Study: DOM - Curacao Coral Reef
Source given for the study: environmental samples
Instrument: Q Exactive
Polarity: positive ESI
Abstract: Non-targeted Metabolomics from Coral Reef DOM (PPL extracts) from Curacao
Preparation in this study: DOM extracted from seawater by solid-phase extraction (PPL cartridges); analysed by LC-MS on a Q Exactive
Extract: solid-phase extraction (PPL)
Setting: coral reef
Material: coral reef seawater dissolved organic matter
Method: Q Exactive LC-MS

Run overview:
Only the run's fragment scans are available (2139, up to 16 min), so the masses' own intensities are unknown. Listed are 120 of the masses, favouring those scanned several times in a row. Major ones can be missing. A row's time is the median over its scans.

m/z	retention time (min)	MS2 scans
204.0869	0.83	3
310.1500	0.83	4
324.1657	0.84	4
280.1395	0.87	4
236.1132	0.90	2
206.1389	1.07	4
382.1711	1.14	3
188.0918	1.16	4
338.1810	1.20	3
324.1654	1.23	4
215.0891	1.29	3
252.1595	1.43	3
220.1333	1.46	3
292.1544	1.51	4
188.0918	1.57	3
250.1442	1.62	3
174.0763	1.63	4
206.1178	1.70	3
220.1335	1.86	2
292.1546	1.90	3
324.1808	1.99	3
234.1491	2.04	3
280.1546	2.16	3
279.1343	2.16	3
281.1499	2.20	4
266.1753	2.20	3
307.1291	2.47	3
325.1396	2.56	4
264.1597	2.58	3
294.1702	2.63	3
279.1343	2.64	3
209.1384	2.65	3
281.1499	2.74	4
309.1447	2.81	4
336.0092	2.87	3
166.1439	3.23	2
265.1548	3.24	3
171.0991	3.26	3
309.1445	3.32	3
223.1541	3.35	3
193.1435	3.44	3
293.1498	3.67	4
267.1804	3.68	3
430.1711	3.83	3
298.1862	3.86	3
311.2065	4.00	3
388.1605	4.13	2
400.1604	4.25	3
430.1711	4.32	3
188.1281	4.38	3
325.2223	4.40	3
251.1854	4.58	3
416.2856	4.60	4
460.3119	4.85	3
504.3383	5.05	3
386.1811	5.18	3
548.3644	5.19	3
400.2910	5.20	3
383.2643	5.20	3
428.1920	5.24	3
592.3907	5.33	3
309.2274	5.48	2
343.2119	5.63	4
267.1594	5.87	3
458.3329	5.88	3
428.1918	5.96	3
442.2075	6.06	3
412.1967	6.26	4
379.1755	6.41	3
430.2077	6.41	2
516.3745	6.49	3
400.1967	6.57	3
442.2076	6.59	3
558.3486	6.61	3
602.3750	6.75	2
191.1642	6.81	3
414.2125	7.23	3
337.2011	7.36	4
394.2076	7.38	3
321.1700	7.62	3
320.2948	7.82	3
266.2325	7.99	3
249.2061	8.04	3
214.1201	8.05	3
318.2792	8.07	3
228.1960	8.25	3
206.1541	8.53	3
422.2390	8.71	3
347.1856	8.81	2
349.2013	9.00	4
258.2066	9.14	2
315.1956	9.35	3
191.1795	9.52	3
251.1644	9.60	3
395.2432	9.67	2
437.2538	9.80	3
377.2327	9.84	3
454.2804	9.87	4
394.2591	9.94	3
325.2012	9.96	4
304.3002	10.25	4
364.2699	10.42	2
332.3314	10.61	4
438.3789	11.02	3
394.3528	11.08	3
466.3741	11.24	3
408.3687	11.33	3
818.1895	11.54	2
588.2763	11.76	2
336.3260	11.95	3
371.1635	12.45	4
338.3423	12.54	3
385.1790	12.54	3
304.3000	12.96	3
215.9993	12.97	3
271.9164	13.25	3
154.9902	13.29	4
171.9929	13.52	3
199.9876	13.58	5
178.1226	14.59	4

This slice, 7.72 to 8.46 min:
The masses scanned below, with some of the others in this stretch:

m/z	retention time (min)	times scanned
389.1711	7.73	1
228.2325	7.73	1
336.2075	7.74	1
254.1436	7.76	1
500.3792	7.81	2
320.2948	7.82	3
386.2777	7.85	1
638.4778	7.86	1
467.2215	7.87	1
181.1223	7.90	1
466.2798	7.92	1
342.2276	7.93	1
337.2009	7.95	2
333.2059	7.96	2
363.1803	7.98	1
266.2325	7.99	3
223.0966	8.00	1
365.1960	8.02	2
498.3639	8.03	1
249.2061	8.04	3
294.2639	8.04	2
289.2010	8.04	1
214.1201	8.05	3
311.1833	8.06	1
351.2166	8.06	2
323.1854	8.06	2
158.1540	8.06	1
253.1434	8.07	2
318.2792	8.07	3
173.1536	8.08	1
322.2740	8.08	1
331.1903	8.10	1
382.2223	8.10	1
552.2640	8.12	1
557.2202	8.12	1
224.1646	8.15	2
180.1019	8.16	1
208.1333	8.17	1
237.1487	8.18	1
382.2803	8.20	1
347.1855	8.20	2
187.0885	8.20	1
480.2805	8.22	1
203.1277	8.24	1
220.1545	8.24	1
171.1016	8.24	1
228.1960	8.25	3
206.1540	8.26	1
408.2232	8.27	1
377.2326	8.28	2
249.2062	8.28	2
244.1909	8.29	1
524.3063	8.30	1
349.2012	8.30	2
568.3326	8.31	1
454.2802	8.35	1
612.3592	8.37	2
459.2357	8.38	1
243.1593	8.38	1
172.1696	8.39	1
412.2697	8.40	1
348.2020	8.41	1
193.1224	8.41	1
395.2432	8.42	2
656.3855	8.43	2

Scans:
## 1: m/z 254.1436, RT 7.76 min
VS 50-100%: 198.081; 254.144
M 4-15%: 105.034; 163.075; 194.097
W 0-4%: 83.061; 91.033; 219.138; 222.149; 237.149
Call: C11H19N5S, seen as [M+H]+. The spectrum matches Irgarol, CC(C)(C)Nc1nc(NC2CC2)nc(SC)n1 (MSI level 2). Class: Organoheterocyclic compounds > Triazines.
Annotated peaks:
  83.061 = C4H7N2+
  91.033 = C2H7N2S+
  198.081 = C7H12N5S+ from *Nc1nc(NC2CC2)nc(SC)n1
  254.144 = C11H20N5S+ (precursor)

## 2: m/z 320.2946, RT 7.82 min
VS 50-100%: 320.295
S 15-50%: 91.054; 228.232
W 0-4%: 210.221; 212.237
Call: The ion is C21H38NO+. Likely class: Benzene and substituted derivatives.
Annotated peaks:
  91.054 = C7H7+
  212.237 = C14H30N+
  228.232 = C14H30NO+ loss of C7H8
  320.295 = C21H38NO+ (precursor)
Chance of each structure for C21H38NO [M]+:
  benzyl-(2-hydroxydodecyl)-dimethylazanium, CCCCCCCCCCC(O)C[N+](C)(C)Cc1ccccc1 (18%)
  benzyl-(12-hydroxydodecyl)-dimethylazanium, C[N+](C)(CCCCCCCCCCCCO)Cc1ccccc1 (12%)
  benzyl-(11-hydroxydodecyl)-dimethylazanium, CC(O)CCCCCCCCCC[N+](C)(C)Cc1ccccc1 (5%)
  other (65%)

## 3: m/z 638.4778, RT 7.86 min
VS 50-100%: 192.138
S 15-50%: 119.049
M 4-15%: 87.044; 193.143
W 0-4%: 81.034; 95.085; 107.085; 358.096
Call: Tentative formulas, best first: C40H64NO5+, score 0.77; C33H69NO8P+, score 0.09. Under C40H64NO5+: assigned ions: 192.138 C12H18NO+, 119.049 C8H7O+, 87.044 C4H7O2+. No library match.

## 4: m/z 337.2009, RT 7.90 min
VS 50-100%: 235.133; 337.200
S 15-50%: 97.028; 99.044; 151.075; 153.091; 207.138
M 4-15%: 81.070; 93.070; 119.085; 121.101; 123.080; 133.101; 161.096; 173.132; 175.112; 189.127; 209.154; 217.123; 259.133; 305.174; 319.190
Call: The ion is C19H29O5+.
Annotated peaks:
  81.070 = C6H9+
  93.070 = C7H9+
  97.028 = C5H5O2+
  99.044 = C5H7O2+
  119.085 = C9H11+
  121.101 = C9H13+
  123.080 = C8H11O+
  133.101 = C10H13+
  151.075 = C9H11O2+
  153.091 = C9H13O2+
  161.096 = C11H13O+
  173.132 = C13H17+
  175.112 = C12H15O+
  189.127 = C13H17O+
  207.138 = C13H19O2+
  209.154 = C13H21O2+
  217.123 = C14H17O2+
  235.133 = C14H19O3+
  259.133 = C16H19O3+
  305.174 = C18H25O4+ loss of CH4O
  319.190 = C19H27O4+ loss of H2O
  337.200 = C19H29O5+ (precursor)

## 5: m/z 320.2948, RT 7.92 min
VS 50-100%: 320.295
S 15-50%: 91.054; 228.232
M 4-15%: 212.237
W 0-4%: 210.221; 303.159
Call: Ion C21H38NO+, likely [M]+ of C21H38NO; structure open. Likely class: Benzene and substituted derivatives.
Annotated peaks:
  91.054 = C7H7+
  212.237 = C14H30N+
  228.232 = C14H30NO+ loss of C7H8
  320.295 = C21H38NO+ (precursor)
Chance of each structure for C21H38NO [M]+:
  benzyl-(12-hydroxydodecyl)-dimethylazanium, C[N+](C)(CCCCCCCCCCCCO)Cc1ccccc1 (48%)
  benzyl-(2-hydroxydodecyl)-dimethylazanium, CCCCCCCCCCC(O)C[N+](C)(C)Cc1ccccc1 (12%)
  benzyl-(11-hydroxydodecyl)-dimethylazanium, CC(O)CCCCCCCCCC[N+](C)(C)Cc1ccccc1 (10%)
  other (30%)

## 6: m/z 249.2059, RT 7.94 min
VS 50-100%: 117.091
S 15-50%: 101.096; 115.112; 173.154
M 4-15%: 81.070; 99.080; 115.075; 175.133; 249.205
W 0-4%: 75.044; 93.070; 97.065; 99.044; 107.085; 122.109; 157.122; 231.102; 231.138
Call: Ion C13H29O4+, likely [M+H]+ of C13H28O4; structure open. Likely class: Organooxygen compounds.
Annotated peaks:
  81.070 = C6H9+
  99.080 = C6H11O+
  101.096 = C6H13O+
  115.075 = C6H11O2+
  115.112 = C7H15O+
  117.091 = C6H13O2+
  173.154 = C10H21O2+ loss of C3H8O2
  175.133 = C9H19O3+ loss of C4H10O
  249.205 = C13H29O4+ (precursor)

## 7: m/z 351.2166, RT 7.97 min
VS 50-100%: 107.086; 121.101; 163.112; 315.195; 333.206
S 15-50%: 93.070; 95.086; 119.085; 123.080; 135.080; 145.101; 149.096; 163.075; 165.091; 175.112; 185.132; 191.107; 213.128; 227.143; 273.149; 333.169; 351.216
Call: The ion is C20H31O5+.
Annotated peaks:
  93.070 = C7H9+
  95.086 = C7H11+
  107.086 = C8H11+
  119.085 = C9H11+
  121.101 = C9H13+
  123.080 = C8H11O+
  135.080 = C9H11O+
  145.101 = C11H13+
  149.096 = C10H13O+
  163.075 = C10H11O2+
  163.112 = C11H15O+
  165.091 = C10H13O2+
  175.112 = C12H15O+
  185.132 = C14H17+
  191.107 = C12H15O2+
  273.149 = C17H21O3+
  315.195 = C20H27O3+ loss of 2 H2O
  333.206 = C20H29O4+ loss of H2O
  351.216 = C20H31O5+ (precursor)

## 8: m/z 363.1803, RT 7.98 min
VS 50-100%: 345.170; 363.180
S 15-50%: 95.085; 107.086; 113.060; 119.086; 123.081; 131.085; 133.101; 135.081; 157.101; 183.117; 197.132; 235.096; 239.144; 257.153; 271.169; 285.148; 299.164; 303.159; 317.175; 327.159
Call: Ion C20H27O6+, likely [M+H]+ of C20H26O6; structure open.
Annotated peaks:
  95.085 = C7H11+
  107.086 = C8H11+
  113.060 = C6H9O2+
  119.086 = C9H11+
  123.081 = C8H11O+
  131.085 = C10H11+
  133.101 = C10H13+
  135.081 = C9H11O+
  157.101 = C12H13+
  183.117 = C14H15+
  197.132 = C15H17+
  235.096 = C13H15O4+
  239.144 = C17H19O+
  257.153 = C17H21O2+
  271.169 = C18H23O2+ loss of C2H4O4
  285.148 = C18H21O3+ loss of C2H6O3
  299.164 = C19H23O3+ loss of CH2O2 + H2O
  303.159 = C18H23O4+ loss of C2H4O2
  317.175 = C19H25O4+ loss of CH2O2
  327.159 = C20H23O4+ loss of 2 H2O
  345.170 = C20H25O5+ loss of H2O
  363.180 = C20H27O6+ (precursor)

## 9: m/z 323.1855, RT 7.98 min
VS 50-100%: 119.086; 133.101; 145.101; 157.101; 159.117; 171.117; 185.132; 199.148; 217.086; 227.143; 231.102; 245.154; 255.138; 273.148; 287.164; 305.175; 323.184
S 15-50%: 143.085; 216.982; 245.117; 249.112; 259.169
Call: Ion C18H27O5+, likely [M+H]+ of C18H26O5; structure open.
Annotated peaks:
  119.086 = C9H11+
  133.101 = C10H13+
  143.085 = C11H11+
  145.101 = C11H13+
  157.101 = C12H13+
  159.117 = C12H15+
  171.117 = C13H15+
  185.132 = C14H17+
  199.148 = C15H19+
  227.143 = C16H19O+
  245.117 = C15H17O3+
  245.154 = C16H21O2+ loss of C2H6O3
  249.112 = C14H17O4+ loss of C4H10O
  255.138 = C17H19O2+
  259.169 = C17H23O2+ loss of CH2O2 + H2O
  273.148 = C17H21O3+
  287.164 = C18H23O3+ loss of 2 H2O
  305.175 = C18H25O4+ loss of H2O
  323.184 = C18H27O5+ (precursor)

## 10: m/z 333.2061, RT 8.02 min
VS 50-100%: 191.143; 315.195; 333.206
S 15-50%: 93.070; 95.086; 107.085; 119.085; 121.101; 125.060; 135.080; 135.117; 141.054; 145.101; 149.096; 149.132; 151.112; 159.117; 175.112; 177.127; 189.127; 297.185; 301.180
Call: Level 3: related to the [M+H]+ ion of Burrodin, C=C1C(=O)OC2CC(C)C3C(O)CC(=O)C3(C)CC12, with +C5H8 (+68.0626 Da). Ion C20H29O4+, neutral C20H28O4. The scaffold is a hypothesis.
Annotated peaks:
  93.070 = C7H9+
  95.086 = C7H11+
  107.085 = C8H11+
  119.085 = C9H11+
  121.101 = C9H13+
  135.080 = C9H11O+
  135.117 = C10H15+
  145.101 = C11H13+
  149.096 = C10H13O+
  149.132 = C11H17+
  159.117 = C12H15+
  175.112 = C12H15O+
  177.127 = C12H17O+
  189.127 = C13H17O+
  191.143 = C13H19O+
  297.185 = C20H25O2+ loss of 2 H2O
  315.195 = C20H27O3+ loss of H2O
  333.206 = C20H29O4+ (precursor)

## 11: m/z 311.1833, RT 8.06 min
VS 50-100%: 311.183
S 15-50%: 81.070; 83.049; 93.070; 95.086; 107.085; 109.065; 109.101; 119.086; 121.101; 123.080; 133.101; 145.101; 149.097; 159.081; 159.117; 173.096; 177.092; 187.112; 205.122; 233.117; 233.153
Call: The ion is C15H28NaO5+. Another ion of the same compound would help confirm this.
Annotated peaks:
  81.070 = C6H9+
  83.049 = C5H7O+
  93.070 = C7H9+
  95.086 = C7H11+
  107.085 = C8H11+
  109.065 = C7H9O+
  109.101 = C8H13+
  119.086 = C9H11+
  121.101 = C9H13+
  123.080 = C8H11O+
  133.101 = C10H13+
  145.101 = C11H13+
  149.097 = C10H13O+
  159.081 = C11H11O+
  159.117 = C12H15+
  173.096 = C12H13O+
  187.112 = C13H15O+
  205.122 = C13H17O2+
  311.183 = C15H28NaO5+ (precursor)

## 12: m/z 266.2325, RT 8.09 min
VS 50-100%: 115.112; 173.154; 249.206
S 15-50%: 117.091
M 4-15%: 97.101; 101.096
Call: Appears at about the same time as scan 6, and the two masses fit one molecule, C13H28O4, as [M+H]+ there and [M+NH4]+ here. [M+NH4]+ of C13H28O4, probably Tri(propylene glycol) butyl ether, CCCCOCC(C)OCC(C)OCC(C)O. Likely class: Organooxygen compounds.
Annotated peaks:
  97.101 = C7H13+
  101.096 = C6H13O+
  115.112 = C7H15O+ from *C(C)COCCCC
  117.091 = C6H13O2+ from *CC(C)OCC(C)O
  173.154 = C10H21O2+ from *C(C)COC(C)COCCCC
  249.206 = C13H29O4+ loss of NH3
Chance of each structure for C13H28O4 [M+NH4]+:
  Tri(propylene glycol) butyl ether, CCCCOCC(C)OCC(C)OCC(C)O (71%)
  3-[3-(3-butoxypropoxy)propoxy]propan-1-ol, CCCCOCCCOCCCOCCCO (8%)
  other (21%)

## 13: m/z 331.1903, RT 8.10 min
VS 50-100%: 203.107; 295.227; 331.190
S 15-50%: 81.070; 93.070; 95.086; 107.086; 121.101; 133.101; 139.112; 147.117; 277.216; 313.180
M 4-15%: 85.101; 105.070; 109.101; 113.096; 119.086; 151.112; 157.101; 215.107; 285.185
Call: The ion is C20H27O4+.
Annotated peaks:
  81.070 = C6H9+
  85.101 = C6H13+
  93.070 = C7H9+
  95.086 = C7H11+
  105.070 = C8H9+
  107.086 = C8H11+
  109.101 = C8H13+
  113.096 = C7H13O+
  119.086 = C9H11+
  121.101 = C9H13+
  133.101 = C10H13+
  139.112 = C9H15O+
  147.117 = C11H15+
  151.112 = C10H15O+
  157.101 = C12H13+
  203.107 = C13H15O2+
  215.107 = C14H15O2+
  285.185 = C19H25O2+ loss of CH2O2
  313.180 = C20H25O3+ loss of H2O
  331.190 = C20H27O4+ (precursor)

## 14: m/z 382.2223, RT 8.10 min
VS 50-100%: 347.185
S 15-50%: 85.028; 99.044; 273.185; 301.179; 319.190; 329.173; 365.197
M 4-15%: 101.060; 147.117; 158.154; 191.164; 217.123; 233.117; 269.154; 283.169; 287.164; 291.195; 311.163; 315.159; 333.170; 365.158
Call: Ion C20H32NO6+, likely [M+NH4]+ of C20H28O6; structure open.
Annotated peaks:
  85.028 = C4H5O2+
  99.044 = C5H7O2+
  101.060 = C5H9O2+
  147.117 = C11H15+
  158.154 = C9H20NO+
  191.164 = C10H23O3+
  217.123 = C14H17O2+
  233.117 = C14H17O3+
  269.154 = C18H21O2+
  273.185 = C18H25O2+
  283.169 = C19H23O2+
  287.164 = C18H23O3+
  291.195 = C18H27O3+ loss of C2H5NO3
  301.179 = C19H25O3+
  311.163 = C20H23O3+
  315.159 = C19H23O4+
  319.190 = C19H27O4+ loss of CH5NO2
  333.170 = C19H25O5+
  347.185 = C20H27O5+ loss of H2O + NH3
  365.197 = C20H29O6+ loss of NH3

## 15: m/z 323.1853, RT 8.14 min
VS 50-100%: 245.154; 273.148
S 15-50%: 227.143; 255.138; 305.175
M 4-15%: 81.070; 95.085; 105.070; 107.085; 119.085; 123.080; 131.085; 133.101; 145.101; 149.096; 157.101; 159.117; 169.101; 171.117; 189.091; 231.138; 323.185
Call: Ion C18H27O5+, likely [M+H]+ of C18H26O5; structure open.
Annotated peaks:
  81.070 = C6H9+
  95.085 = C7H11+
  105.070 = C8H9+
  107.085 = C8H11+
  119.085 = C9H11+
  123.080 = C8H11O+
  131.085 = C10H11+
  133.101 = C10H13+
  145.101 = C11H13+
  149.096 = C10H13O+
  157.101 = C12H13+
  159.117 = C12H15+
  169.101 = C13H13+
  171.117 = C13H15+
  189.091 = C12H13O2+
  227.143 = C16H19O+
  231.138 = C15H19O2+ loss of C3H8O3
  245.154 = C16H21O2+ loss of C2H6O3
  255.138 = C17H19O2+
  273.148 = C17H21O3+
  305.175 = C18H25O4+ loss of H2O
  323.185 = C18H27O5+ (precursor)

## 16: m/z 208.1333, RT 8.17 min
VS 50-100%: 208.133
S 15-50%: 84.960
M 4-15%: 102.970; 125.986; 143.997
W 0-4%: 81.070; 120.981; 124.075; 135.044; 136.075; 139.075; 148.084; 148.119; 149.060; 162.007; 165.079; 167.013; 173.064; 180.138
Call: Tentative composition C12H18NO2+. The call may need more than this one scan.

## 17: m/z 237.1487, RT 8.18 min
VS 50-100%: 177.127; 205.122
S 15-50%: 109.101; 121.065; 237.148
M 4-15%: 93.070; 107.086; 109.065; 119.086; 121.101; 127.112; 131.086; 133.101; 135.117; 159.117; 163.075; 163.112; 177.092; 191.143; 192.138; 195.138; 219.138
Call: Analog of Methyl jasmonate (CCC=CCC1C(=O)CCC1CC(=O)OC); mass difference +12.0000, +C. Ion C14H21O3+, neutral C14H20O3. The formula is firmer than the structure.
Annotated peaks:
  93.070 = C7H9+
  107.086 = C8H11+
  109.065 = C7H9O+
  109.101 = C8H13+
  119.086 = C9H11+
  121.065 = C8H9O+
  121.101 = C9H13+
  131.086 = C10H11+
  133.101 = C10H13+
  135.117 = C10H15+
  159.117 = C12H15+ loss of C2H6O3
  163.075 = C10H11O2+ loss of C4H10O
  163.112 = C11H15O+ loss of C3H6O2
  177.127 = C12H17O+ loss of C2H4O2
  205.122 = C13H17O2+ loss of CH4O
  219.138 = C14H19O2+ loss of H2O
  237.148 = C14H21O3+ (precursor)

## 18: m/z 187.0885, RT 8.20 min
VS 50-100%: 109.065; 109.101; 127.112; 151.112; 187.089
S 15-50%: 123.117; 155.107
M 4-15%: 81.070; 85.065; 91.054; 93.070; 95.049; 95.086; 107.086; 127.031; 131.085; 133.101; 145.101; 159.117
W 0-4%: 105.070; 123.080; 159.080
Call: The ion is C10H16ClO+.
Annotated peaks:
  81.070 = C6H9+
  85.065 = C5H9O+
  91.054 = C7H7+
  93.070 = C7H9+ loss of C3H7ClO
  95.049 = C6H7O+ loss of C4H9Cl
  95.086 = C7H11+ loss of C3H5ClO
  107.086 = C8H11+ loss of C2H5ClO
  109.065 = C7H9O+ loss of C3H7Cl
  109.101 = C8H13+ loss of C2H3ClO
  123.117 = C9H15+ loss of CHClO
  127.031 = C7H8Cl+ loss of C3H8O
  127.112 = C8H15O+ loss of C2HCl
  133.101 = C10H13+
  151.112 = C10H15O+ loss of HCl
  187.089 = C10H16ClO+ (precursor)

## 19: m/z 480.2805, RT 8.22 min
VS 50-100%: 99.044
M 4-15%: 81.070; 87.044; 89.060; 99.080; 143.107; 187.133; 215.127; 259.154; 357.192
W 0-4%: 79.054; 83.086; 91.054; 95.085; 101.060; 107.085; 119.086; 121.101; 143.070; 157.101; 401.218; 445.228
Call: Ion C22H42NO10+, likely [M+NH4]+ of C22H38O10; structure open.
Annotated peaks:
  81.070 = C6H9+
  87.044 = C4H7O2+
  89.060 = C4H9O2+
  99.044 = C5H7O2+
  99.080 = C6H11O+
  143.107 = C8H15O2+
  187.133 = C10H19O3+
  215.127 = C11H19O4+
  259.154 = C13H23O5+

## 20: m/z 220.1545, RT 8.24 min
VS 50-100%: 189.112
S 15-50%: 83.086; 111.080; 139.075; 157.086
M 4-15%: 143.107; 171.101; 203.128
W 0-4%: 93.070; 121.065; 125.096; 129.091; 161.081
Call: Ion C10H22NO4+, likely [M+NH4]+ of C10H18O4; structure open. Likely class: Fatty Acyls.
Annotated peaks:
  83.086 = C6H11+
  111.080 = C7H11O+
  139.075 = C8H11O2+
  143.107 = C8H15O2+ loss of C2H7NO2
  157.086 = C8H13O3+
  171.101 = C9H15O3+
  189.112 = C9H17O4+ loss of CH5N
  203.128 = C10H19O4+ loss of NH3
Chance of each structure for C10H18O4 [M+NH4]+:
  Dimethyl suberate, COC(=O)CCCCCCC(=O)OC (43%)
  COC(=O)CCCCCCCC(=O)O (4%)
  Sebacic acid, O=C(O)CCCCCCCCC(=O)O (3%)
  other (50%)

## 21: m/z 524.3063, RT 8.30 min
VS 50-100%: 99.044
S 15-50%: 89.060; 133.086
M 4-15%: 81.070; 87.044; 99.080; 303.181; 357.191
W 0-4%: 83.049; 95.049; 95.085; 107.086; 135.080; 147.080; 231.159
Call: Ion C24H46NO11+, likely [M+NH4]+ of C24H42O11; structure open. Likely class: Organooxygen compounds.
Annotated peaks:
  81.070 = C6H9+
  87.044 = C4H7O2+
  89.060 = C4H9O2+
  99.044 = C5H7O2+
  99.080 = C6H11O+
  133.086 = C6H13O3+
  303.181 = C15H27O6+

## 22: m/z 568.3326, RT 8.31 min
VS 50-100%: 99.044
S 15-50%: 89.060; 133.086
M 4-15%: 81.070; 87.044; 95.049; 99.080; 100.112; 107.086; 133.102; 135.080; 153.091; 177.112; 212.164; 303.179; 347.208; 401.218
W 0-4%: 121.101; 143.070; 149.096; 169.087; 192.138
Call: Ion C26H50NO12+, likely [M+NH4]+ of C26H46O12; structure open.
Annotated peaks:
  81.070 = C6H9+
  87.044 = C4H7O2+
  89.060 = C4H9O2+
  95.049 = C6H7O+
  99.044 = C5H7O2+
  99.080 = C6H11O+
  107.086 = C8H11+
  133.086 = C6H13O3+
  133.102 = C10H13+
  135.080 = C9H11O+
  153.091 = C9H13O2+
  177.112 = C8H17O4+
  212.164 = C12H22NO2+
  347.208 = C17H31O7+

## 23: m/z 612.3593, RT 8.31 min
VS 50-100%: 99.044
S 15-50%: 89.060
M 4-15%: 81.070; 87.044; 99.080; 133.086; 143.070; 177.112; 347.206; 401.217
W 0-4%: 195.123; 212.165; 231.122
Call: Ion C28H54NO13+, likely [M+NH4]+ of C28H50O13; structure open. Likely class: Carboxylic acids and derivatives.
Annotated peaks:
  81.070 = C6H9+
  87.044 = C4H7O2+
  89.060 = C4H9O2+
  99.044 = C5H7O2+
  99.080 = C6H11O+
  133.086 = C6H13O3+
  143.070 = C7H11O3+
  177.112 = C8H17O4+
  347.206 = C17H31O7+

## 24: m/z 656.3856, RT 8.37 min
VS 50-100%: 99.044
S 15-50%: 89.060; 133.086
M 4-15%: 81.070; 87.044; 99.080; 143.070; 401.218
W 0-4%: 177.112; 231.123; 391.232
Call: Ion C30H58NO14+, likely [M+NH4]+ of C30H54O14; structure open. Likely class: Carboxylic acids and derivatives.
Annotated peaks:
  81.070 = C6H9+
  87.044 = C4H7O2+
  89.060 = C4H9O2+
  99.044 = C5H7O2+
  99.080 = C6H11O+
  133.086 = C6H13O3+
  143.070 = C7H11O3+

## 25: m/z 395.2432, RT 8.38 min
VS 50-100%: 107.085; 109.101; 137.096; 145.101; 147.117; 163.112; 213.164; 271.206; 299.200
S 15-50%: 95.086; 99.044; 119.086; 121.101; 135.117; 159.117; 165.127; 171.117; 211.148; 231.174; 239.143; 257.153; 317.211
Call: Ion C22H35O6+, likely [M+H]+ of C22H34O6; structure open.
Annotated peaks:
  95.086 = C7H11+
  99.044 = C5H7O2+
  107.085 = C8H11+
  109.101 = C8H13+
  119.086 = C9H11+
  121.101 = C9H13+
  135.117 = C10H15+
  137.096 = C9H13O+
  145.101 = C11H13+
  147.117 = C11H15+
  159.117 = C12H15+
  163.112 = C11H15O+
  165.127 = C11H17O+
  171.117 = C13H15+
  211.148 = C16H19+
  213.164 = C16H21+
  231.174 = C16H23O+
  271.206 = C19H27O+
  299.200 = C20H27O2+
  317.211 = C20H29O3+ loss of C2H6O3

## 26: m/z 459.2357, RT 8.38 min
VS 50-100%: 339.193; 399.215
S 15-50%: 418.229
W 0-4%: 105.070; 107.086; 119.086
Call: Ion C24H36NaO7+, likely [M+Na]+ of C24H36O7; structure open.
Annotated peaks:
  339.193 = C20H28NaO3+
  399.215 = C22H32NaO5+ loss of C2H4O2
Chance of each structure for C24H36O7 [M+Na]+:
  C=C1CC2OC3C4C(CC(C)C(OC(C)=O)C24)C(C)COC3(C)C(OC(C)=O)CC1O (8%)
  CC(=O)OC1(C)CCC(=O)C(C)=CC2OC1C1C(C(C)C)C(O)CC(C)(OC(C)=O)C21 (in silico) (3%)
  hirsutalin K, C=C1CC2(O)OC(C3C(C(C)C)CCC(C)(OC(C)=O)C32)C(C)(OC(C)=O)CCC1=O (3%)
  other (86%)

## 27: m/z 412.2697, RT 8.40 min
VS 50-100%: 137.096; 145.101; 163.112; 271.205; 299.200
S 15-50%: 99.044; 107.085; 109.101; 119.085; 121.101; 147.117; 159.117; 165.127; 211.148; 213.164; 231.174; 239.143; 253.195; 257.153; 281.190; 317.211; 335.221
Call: Elutes with scan 25, and the two masses fit one molecule, C22H34O6, as [M+H]+ there and [M+NH4]+ here. That would make the ion C22H38NO6+.
Annotated peaks:
  99.044 = C5H7O2+
  107.085 = C8H11+
  109.101 = C8H13+
  119.085 = C9H11+
  121.101 = C9H13+
  137.096 = C9H13O+
  145.101 = C11H13+
  147.117 = C11H15+
  159.117 = C12H15+
  163.112 = C11H15O+
  165.127 = C11H17O+
  211.148 = C16H19+
  213.164 = C16H21+
  231.174 = C16H23O+
  253.195 = C19H25+
  271.205 = C19H27O+
  281.190 = C20H25O+
  299.200 = C20H27O2+
  317.211 = C20H29O3+
  335.221 = C20H31O4+ loss of C2H7NO2

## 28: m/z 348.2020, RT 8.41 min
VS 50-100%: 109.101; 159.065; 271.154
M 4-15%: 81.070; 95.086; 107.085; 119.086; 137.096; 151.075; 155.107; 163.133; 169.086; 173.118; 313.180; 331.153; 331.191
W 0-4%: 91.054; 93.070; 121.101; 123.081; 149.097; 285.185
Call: Ion C16H30NO7+, likely [M+NH4]+ of C16H26O7; structure open. Likely class: Glycerolipids.
Annotated peaks:
  81.070 = C6H9+
  95.086 = C7H11+
  107.085 = C8H11+
  109.101 = C8H13+
  119.086 = C9H11+
  137.096 = C9H13O+
  151.075 = C9H11O2+
  155.107 = C9H15O2+
  159.065 = C7H11O4+
  163.133 = C8H19O3+
  169.086 = C9H13O3+
  173.118 = C9H17O3+
  271.154 = C14H23O5+ loss of C2H7NO2

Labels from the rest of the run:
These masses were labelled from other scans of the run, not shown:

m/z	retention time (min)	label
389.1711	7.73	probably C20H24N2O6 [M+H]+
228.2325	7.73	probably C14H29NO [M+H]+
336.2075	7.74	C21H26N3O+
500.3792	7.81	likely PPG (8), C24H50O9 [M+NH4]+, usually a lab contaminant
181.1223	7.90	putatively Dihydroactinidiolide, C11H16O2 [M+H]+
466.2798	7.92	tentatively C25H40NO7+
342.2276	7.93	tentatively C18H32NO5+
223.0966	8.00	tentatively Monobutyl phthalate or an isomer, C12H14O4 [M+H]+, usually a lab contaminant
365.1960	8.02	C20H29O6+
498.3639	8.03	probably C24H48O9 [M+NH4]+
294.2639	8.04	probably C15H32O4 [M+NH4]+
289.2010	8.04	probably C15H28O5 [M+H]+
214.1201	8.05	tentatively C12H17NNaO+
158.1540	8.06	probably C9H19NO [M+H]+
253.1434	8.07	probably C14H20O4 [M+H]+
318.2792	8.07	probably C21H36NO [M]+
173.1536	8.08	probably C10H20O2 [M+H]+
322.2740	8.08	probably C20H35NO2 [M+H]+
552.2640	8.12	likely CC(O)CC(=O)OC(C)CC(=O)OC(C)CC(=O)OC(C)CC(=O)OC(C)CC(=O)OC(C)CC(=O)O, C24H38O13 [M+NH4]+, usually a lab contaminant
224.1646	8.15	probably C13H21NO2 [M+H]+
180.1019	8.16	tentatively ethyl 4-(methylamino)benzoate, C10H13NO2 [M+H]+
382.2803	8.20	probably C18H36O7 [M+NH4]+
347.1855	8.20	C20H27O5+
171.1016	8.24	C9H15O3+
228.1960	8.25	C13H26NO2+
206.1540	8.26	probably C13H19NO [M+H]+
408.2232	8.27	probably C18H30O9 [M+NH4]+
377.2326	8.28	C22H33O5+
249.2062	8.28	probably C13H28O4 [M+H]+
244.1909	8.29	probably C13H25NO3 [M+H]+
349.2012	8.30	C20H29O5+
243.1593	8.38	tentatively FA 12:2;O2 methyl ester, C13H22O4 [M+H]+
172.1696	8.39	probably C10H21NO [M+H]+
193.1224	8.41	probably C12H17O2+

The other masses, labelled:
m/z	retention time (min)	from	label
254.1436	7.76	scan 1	putatively Irgarol, C11H19N5S [M+H]+
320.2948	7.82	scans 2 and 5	probably C21H38NO [M]+
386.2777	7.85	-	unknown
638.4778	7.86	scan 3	unknown
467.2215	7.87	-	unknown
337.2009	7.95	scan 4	C19H29O5+
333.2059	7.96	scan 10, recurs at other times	probably C20H28O4 [M+H]+ (perhaps background, or a peak's tail)
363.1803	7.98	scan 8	probably C20H26O6 [M+H]+
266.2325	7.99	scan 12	likely Tri(propylene glycol) butyl ether, C13H28O4 [M+NH4]+, usually a lab contaminant
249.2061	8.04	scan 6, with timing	probably [M+H]+ of the molecule that gives 266.2325 (likely Tri(propylene glycol) butyl ether), usually a lab contaminant
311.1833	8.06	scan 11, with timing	probably [M+Na]+ of the molecule that gives 289.2010 (C15H28O5)
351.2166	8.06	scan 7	C20H31O5+
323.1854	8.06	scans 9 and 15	probably C18H26O5 [M+H]+
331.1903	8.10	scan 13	C20H27O4+
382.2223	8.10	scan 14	probably C20H28O6 [M+NH4]+
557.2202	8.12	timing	probably [M+Na]+ of the molecule that gives 552.2640 (C24H38O13), usually a lab contaminant
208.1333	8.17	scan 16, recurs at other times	tentatively C12H18NO2+ (perhaps background, or a peak's tail)
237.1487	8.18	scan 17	C14H21O3+
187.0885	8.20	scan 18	C10H16ClO+
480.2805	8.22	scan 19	probably C22H38O10 [M+NH4]+, in a PEG-type series, so probably a contaminant
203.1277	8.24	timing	probably [M+H]+ of the molecule that gives 220.1545 (C10H18O4)
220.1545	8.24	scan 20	probably C10H18O4 [M+NH4]+
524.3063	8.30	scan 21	probably C24H42O11 [M+NH4]+, in a PEG-type series, so probably a contaminant
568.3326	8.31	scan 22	probably C26H46O12 [M+NH4]+, in a PEG-type series, so probably a contaminant
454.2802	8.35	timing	probably [M+NH4]+ of the molecule that gives 459.2357 (C24H36O7)
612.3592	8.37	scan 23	probably C28H50O13 [M+NH4]+, in a PEG-type series, so probably a contaminant
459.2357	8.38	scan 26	probably C24H36O7 [M+Na]+
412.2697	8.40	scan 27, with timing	probably [M+NH4]+ of the molecule that gives 395.2432 (C22H34O6)
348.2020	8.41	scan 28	probably C16H26O7 [M+NH4]+
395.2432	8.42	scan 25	probably C22H34O6 [M+H]+
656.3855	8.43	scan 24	probably C30H54O14 [M+NH4]+, in a PEG-type series, so probably a contaminant

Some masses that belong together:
- At 7.99 min, 2 masses probably come from one molecule, likely Tri(propylene glycol) butyl ether (C13H28O4), usually a lab contaminant: 266.2325 [M+NH4]+ and 249.2061 [M+H]+.
- At 8.04 min, 2 masses probably come from one molecule, C15H28O5: 289.2010 [M+H]+ and 311.1833 [M+Na]+.
- At 8.12 min, 2 masses probably come from one molecule, likely CC(O)CC(=O)OC(C)CC(=O)OC(C)CC(=O)OC(C)CC(=O)OC(C)CC(=O)OC(C)CC(=O)O (C24H38O13), usually a lab contaminant: 552.2640 [M+NH4]+ and 557.2202 [M+Na]+.
- At 8.24 min, 2 masses probably come from one molecule, C10H18O4: 220.1545 [M+NH4]+ and 203.1277 [M+H]+.
- At 8.38 min, 2 masses probably come from one molecule, C24H36O7: 459.2357 [M+Na]+ and 454.2802 [M+NH4]+.
- At 8.42 min, 2 masses probably come from one molecule, C22H34O6: 395.2432 [M+H]+ and 412.2697 [M+NH4]+.